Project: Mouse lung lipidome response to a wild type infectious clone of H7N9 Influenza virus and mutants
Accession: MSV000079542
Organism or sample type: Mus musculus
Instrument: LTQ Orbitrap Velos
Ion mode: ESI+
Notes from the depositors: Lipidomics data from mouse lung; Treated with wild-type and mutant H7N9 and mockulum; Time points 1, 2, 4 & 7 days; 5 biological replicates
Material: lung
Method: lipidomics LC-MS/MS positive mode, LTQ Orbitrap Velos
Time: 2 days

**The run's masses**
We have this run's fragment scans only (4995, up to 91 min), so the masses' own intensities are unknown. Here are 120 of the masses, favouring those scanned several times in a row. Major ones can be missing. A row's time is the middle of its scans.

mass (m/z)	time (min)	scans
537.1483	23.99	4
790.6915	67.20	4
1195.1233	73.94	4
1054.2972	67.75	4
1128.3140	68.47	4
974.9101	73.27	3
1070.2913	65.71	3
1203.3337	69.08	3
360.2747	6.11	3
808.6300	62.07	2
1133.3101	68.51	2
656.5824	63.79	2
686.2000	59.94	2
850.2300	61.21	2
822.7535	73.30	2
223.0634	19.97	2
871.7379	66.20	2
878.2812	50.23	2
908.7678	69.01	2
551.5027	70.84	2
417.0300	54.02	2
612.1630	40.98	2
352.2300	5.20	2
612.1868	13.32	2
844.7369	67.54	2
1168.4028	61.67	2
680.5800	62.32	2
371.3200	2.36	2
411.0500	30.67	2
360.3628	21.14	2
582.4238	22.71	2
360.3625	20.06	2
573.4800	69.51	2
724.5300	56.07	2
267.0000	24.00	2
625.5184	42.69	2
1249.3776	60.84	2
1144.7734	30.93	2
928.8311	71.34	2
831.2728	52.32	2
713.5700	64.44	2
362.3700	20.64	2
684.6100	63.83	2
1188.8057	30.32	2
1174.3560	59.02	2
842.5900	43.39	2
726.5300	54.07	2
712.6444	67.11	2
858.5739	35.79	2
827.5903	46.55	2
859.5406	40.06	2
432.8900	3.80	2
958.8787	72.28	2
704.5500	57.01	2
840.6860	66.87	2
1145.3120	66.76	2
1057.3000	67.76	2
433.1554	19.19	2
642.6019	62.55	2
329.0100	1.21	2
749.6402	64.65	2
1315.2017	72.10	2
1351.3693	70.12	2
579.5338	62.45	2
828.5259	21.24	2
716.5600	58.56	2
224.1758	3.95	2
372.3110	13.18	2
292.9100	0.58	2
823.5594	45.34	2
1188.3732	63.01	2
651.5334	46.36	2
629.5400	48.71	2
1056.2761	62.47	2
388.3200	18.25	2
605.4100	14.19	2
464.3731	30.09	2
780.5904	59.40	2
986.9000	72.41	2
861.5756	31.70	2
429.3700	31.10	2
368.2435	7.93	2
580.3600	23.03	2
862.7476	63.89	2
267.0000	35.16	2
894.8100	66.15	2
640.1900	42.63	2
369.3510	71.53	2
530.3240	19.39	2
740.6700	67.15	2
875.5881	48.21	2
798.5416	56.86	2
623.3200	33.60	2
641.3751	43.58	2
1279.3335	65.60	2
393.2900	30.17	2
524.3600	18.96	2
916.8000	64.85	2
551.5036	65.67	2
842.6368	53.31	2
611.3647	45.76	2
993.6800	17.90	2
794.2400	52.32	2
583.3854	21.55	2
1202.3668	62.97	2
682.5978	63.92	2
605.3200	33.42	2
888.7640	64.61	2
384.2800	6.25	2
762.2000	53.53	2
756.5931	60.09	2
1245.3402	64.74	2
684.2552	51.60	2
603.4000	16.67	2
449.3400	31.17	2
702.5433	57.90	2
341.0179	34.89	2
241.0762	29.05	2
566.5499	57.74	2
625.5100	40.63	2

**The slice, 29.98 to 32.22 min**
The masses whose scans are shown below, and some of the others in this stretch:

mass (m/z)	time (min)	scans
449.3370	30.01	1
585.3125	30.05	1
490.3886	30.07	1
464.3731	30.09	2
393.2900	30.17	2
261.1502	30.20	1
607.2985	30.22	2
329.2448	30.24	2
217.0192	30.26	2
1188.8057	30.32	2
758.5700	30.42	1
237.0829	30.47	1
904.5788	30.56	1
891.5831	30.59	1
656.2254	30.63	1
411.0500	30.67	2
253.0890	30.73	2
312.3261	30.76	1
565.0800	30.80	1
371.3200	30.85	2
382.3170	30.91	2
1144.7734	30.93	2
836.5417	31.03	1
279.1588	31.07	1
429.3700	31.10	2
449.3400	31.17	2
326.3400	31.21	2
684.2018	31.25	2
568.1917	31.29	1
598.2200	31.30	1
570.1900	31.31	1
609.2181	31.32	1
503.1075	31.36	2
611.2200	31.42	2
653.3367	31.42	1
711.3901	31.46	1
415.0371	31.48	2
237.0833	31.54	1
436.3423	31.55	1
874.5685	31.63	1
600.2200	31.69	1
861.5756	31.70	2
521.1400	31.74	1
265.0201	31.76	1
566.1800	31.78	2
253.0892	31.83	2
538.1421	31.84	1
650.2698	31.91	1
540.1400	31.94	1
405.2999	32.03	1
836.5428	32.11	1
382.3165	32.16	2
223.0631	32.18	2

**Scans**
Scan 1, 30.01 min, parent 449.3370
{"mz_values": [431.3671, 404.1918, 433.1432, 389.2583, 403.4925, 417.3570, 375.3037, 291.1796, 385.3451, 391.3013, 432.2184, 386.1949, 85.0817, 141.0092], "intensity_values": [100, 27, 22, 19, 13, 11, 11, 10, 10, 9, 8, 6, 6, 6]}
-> Tentative composition C26H45N2O4+. A better scan would help confirm this. Much of the strong signal is not assigned to this ion.

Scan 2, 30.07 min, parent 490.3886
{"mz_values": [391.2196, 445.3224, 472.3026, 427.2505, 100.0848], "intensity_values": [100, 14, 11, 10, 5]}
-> Tentative composition C30H52NO4+. A better scan would help confirm this. Much of the strong signal is not assigned to this ion.

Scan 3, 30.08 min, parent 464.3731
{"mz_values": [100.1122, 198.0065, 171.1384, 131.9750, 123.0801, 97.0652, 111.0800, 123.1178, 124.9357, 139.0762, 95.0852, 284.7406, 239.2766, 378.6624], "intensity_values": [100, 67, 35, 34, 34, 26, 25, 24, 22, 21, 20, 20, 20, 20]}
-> Tentative composition C28H50NO4+.

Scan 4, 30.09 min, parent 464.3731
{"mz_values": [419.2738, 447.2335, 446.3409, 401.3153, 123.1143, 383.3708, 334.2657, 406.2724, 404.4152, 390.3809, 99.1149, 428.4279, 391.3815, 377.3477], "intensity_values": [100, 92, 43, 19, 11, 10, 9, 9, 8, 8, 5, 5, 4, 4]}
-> Tentative composition C28H50NO4+. Much of the strong signal is not assigned to this ion.

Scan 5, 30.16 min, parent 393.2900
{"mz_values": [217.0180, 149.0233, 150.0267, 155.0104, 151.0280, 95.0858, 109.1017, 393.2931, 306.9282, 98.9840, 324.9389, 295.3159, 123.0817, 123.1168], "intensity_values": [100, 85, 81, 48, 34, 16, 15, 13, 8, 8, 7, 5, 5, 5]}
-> Fragments with one fitting formula: 123.1168 C9H15+, 109.1017 C8H13+, 95.0858 C7H11+.

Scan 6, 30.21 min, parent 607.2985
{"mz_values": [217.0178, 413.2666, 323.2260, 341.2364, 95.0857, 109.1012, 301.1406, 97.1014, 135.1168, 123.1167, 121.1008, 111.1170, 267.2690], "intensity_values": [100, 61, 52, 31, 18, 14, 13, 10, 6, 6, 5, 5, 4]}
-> Fragments with one fitting formula: 135.1168 C10H15+, 123.1167 C9H15+, 109.1012 C8H13+, 97.1014 C7H13+, 95.0857 C7H11+.

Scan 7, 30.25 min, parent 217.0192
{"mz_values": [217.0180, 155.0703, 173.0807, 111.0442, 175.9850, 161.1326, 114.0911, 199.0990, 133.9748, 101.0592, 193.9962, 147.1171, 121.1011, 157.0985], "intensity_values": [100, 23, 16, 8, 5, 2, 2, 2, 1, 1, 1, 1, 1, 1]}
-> Unknown.

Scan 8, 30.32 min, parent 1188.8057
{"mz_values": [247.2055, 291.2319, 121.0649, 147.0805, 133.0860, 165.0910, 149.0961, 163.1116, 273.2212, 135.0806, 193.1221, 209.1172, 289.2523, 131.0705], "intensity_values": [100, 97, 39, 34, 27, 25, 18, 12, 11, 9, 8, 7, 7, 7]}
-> Fragments with one fitting formula: 149.0961 C10H13O+, 135.0806 C9H11O+, 133.0860 C6H13O3+, 131.0705 C6H11O3+, 121.0649 C8H9O+. Often a marker: 133.0860 (polyethylene glycol unit); isomers are possible.

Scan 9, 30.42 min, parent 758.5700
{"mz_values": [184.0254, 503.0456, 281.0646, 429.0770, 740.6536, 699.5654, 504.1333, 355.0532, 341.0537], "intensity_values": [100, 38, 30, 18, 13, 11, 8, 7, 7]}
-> Tentative composition C42H81NO8P+.

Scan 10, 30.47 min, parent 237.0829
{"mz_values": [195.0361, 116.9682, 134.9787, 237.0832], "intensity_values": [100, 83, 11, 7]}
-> Likely inorganic or metal-containing ion.

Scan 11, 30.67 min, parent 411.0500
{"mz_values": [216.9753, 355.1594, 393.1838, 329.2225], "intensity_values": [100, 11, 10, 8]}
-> Candidate ion formulas, none certain: C19H16NaO7S+ 0.10.

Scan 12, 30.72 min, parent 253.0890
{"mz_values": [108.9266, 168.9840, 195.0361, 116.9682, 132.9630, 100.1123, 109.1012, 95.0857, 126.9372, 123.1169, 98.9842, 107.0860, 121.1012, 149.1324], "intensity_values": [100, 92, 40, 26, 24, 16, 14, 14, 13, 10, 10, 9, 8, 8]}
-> Fragments with one fitting formula: 149.1324 C11H17+, 123.1169 C9H15+, 121.1012 C9H13+, 109.1012 C8H13+, 107.0860 C8H11+, 95.0857 C7H11+.

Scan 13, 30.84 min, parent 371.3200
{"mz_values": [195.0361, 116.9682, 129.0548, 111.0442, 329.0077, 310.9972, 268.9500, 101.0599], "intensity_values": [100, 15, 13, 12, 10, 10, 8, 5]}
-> Fragments with one fitting formula: 129.0548 C6H9O3+, 111.0442 C6H7O2+, 101.0599 C5H9O2+.

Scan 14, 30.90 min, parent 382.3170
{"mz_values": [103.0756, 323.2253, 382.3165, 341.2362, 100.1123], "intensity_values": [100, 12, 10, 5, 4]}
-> Fragments with one fitting formula: 103.0756 C5H11O2+.

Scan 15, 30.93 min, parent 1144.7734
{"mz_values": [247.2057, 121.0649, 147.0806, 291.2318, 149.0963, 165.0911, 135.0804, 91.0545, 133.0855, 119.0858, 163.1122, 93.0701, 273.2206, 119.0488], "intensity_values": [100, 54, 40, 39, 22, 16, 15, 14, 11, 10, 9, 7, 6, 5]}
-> Fragments with one fitting formula: 163.1122 C11H15O+, 149.0963 C10H13O+, 135.0804 C9H11O+, 121.0649 C8H9O+, 119.0858 C9H11+, 93.0701 C7H9+, 91.0545 C7H7+.

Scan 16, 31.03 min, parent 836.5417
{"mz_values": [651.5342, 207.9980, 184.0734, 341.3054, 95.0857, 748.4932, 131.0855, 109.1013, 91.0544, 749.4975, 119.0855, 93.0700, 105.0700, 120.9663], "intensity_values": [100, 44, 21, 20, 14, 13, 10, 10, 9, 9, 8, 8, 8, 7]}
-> Fragments are those of a phosphatidylserine. Mass fits PS 40:6, C46H78NO10P, as [M+H]+.
Annotated peaks:
  91.0544 C7H7+
  93.0700 C7H9+
  95.0857 C7H11+
  105.0700 C8H9+
  109.1013 C8H13+
  119.0855 C9H11+
  131.0855 C10H11+
  341.3054 C21H41O3+
  748.4932 C42H71NO8P+ loss of C4H8O2

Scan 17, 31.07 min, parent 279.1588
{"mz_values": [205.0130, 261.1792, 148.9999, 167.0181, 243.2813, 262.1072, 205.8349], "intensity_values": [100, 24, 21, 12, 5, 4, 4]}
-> Ion formula C16H23O4+; adduct and structure open. A better scan would help confirm this. Much of the strong signal is not assigned to this ion.

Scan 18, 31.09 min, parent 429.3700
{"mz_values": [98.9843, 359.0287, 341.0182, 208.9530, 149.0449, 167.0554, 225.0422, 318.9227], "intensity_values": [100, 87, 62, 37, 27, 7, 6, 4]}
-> Likely siloxane background ion.

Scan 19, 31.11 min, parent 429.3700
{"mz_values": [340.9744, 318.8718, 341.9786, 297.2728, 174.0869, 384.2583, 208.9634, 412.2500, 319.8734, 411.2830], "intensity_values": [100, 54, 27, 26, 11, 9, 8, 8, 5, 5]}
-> Likely siloxane background ion. A better scan would help confirm this.

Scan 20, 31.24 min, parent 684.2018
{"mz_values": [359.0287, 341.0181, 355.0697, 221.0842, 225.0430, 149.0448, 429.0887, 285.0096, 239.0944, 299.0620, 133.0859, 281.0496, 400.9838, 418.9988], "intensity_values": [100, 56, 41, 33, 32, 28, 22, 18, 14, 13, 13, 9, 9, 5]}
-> Likely siloxane background ion.

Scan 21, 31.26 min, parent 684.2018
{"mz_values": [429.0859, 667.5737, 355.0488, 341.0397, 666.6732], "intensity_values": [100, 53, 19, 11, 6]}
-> Likely siloxane background ion. A better scan would help confirm this.

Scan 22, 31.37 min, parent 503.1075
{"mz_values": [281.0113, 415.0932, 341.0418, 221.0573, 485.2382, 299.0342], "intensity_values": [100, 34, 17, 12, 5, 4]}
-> Likely siloxane background ion. A better scan would help confirm this.

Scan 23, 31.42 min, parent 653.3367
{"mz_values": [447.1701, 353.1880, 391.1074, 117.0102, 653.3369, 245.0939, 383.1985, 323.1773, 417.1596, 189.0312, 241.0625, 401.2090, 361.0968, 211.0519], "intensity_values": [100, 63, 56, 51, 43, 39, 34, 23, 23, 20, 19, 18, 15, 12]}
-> Tentative composition C34H55O8P2+.
Annotated peaks:
  189.0312 C7H10O4P+
  211.0519 C10H12O3P+
  241.0625 C11H14O4P+
  245.0939 C11H18O4P+
  323.1773 C18H28O3P+
  353.1880 C19H30O4P+
  361.0968 C15H23O6P2+
  383.1985 C20H32O5P+
  391.1074 C16H25O7P2+
  417.1596 C19H31O6P2+
  447.1701 C20H33O7P2+
  653.3369 C34H55O8P2+ precursor

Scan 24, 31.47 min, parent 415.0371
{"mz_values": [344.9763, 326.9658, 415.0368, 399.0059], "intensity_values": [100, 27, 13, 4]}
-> Likely inorganic or metal-containing ion.

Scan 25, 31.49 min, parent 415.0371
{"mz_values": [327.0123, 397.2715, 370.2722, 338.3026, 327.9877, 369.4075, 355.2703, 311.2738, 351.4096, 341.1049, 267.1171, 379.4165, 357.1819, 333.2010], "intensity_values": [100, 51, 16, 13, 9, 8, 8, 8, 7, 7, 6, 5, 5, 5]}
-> Likely inorganic or metal-containing ion. A better scan would help confirm this.

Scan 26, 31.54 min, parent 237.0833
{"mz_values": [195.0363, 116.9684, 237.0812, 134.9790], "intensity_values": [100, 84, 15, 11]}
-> Likely inorganic or metal-containing ion.

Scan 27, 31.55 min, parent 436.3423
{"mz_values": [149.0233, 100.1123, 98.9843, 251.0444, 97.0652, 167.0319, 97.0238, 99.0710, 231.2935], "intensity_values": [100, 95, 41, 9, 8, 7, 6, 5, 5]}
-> Fragments with one fitting formula: 100.1123 C6H14N+, 97.0652 C6H9O+.

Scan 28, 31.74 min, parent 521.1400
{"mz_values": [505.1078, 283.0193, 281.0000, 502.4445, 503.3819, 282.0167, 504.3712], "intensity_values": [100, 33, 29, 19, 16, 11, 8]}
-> Candidate ion formulas, none certain: C15H31N4O12P2+ 0.18.

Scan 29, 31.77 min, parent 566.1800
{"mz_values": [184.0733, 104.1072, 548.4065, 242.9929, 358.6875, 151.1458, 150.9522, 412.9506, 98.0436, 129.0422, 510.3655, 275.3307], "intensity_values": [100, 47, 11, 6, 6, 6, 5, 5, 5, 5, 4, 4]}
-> Candidate ion formulas, none certain: C33H28NO8+ 0.24; C31H29NNaO8+ 0.11. Fragments with one fitting formula: 104.1072 C5H14NO+. Often a marker: 104.1072 (choline); isomers are possible.

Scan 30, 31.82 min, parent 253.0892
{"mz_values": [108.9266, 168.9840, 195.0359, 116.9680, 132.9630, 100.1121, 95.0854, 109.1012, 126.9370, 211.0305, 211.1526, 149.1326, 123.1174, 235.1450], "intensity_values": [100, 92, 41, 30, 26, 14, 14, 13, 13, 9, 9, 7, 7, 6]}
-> Fragments with one fitting formula: 149.1326 C11H17+, 123.1174 C9H15+, 109.1012 C8H13+, 95.0854 C7H11+.

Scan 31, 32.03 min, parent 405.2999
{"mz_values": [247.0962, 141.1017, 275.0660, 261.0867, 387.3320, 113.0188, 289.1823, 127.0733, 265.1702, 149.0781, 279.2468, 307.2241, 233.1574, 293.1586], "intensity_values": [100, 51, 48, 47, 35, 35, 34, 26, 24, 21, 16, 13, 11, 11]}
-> Tentative composition C25H41O4+. A better scan would help confirm this. Much of the strong signal is not assigned to this ion.

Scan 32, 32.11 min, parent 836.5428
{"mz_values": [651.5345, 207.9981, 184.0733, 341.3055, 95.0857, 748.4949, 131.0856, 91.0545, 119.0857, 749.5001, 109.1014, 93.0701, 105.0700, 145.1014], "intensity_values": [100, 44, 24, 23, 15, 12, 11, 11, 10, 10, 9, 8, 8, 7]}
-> Level 3: PS 40:6 | C46H78NO10P | [M+H]+. Only the total of carbons and double bonds is known.
Annotated peaks:
  91.0545 C7H7+
  93.0701 C7H9+
  95.0857 C7H11+
  105.0700 C8H9+
  109.1014 C8H13+
  119.0857 C9H11+
  131.0856 C10H11+
  145.1014 C11H13+
  341.3055 C21H41O3+
  748.4949 C42H71NO8P+ loss of C4H8O2

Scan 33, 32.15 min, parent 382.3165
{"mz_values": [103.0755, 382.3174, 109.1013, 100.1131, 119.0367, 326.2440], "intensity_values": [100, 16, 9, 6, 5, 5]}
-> Fragments with one fitting formula: 109.1013 C8H13+, 103.0755 C5H11O2+.

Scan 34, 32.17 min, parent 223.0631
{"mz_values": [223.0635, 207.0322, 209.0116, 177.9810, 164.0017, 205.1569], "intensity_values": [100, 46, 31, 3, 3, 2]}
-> Likely siloxane background ion.

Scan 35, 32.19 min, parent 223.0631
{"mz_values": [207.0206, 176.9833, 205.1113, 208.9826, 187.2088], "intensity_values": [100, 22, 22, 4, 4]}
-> Likely siloxane background ion. A better scan would help confirm this.

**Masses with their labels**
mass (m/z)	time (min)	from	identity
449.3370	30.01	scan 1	tentatively C26H45N2O4+ (the spectrum may be mixed)
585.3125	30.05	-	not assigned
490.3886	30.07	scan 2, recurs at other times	tentatively C30H52NO4+ (the spectrum may be mixed) (perhaps background, or a peak's tail)
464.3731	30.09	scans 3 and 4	tentatively C28H50NO4+
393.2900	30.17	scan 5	not assigned
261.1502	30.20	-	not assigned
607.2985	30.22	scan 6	not assigned
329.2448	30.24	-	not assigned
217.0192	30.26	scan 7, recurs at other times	not assigned (perhaps background, or a peak's tail)
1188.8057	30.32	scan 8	not assigned
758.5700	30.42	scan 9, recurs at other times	tentatively C42H81NO8P+ (perhaps background, or a peak's tail)
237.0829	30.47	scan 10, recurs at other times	probably an inorganic or metal-containing ion (perhaps background, or a peak's tail)
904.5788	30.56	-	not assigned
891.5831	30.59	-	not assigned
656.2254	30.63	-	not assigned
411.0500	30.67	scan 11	not assigned
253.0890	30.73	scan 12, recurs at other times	not assigned (perhaps background, or a peak's tail)
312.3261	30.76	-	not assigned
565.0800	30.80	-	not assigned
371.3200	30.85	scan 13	not assigned
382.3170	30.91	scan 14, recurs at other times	not assigned (perhaps background, or a peak's tail)
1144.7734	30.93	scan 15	not assigned
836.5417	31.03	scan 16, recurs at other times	PS 40:6, C46H78NO10P [M+H]+ (perhaps background, or a peak's tail)
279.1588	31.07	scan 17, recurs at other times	probably C16H23O4+ (the spectrum may be mixed) (perhaps background, or a peak's tail)
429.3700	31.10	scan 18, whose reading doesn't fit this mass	not assigned
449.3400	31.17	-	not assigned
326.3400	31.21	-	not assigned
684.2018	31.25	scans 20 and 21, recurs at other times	probably a siloxane background ion (perhaps background, or a peak's tail)
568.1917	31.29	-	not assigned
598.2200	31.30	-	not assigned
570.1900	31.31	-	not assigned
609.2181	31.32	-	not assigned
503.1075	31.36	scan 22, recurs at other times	probably a siloxane background ion (perhaps background, or a peak's tail)
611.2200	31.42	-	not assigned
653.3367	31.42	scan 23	tentatively C34H55O8P2+
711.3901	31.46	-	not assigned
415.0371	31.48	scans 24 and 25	probably an inorganic or metal-containing ion
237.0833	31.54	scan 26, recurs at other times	probably an inorganic or metal-containing ion (perhaps background, or a peak's tail)
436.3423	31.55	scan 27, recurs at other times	not assigned (perhaps background, or a peak's tail)
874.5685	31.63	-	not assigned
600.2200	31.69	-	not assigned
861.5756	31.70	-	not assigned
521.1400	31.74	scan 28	not assigned
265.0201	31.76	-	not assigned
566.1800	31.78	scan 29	not assigned
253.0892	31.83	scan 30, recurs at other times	not assigned (perhaps background, or a peak's tail)
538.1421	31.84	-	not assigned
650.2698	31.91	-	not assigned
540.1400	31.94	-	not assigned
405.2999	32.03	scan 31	tentatively C25H41O4+ (the spectrum may be mixed)
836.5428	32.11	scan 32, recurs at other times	PS 40:6, C46H78NO10P [M+H]+ (perhaps background, or a peak's tail)
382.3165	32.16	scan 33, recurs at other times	not assigned (perhaps background, or a peak's tail)
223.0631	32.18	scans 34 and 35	probably a siloxane background ion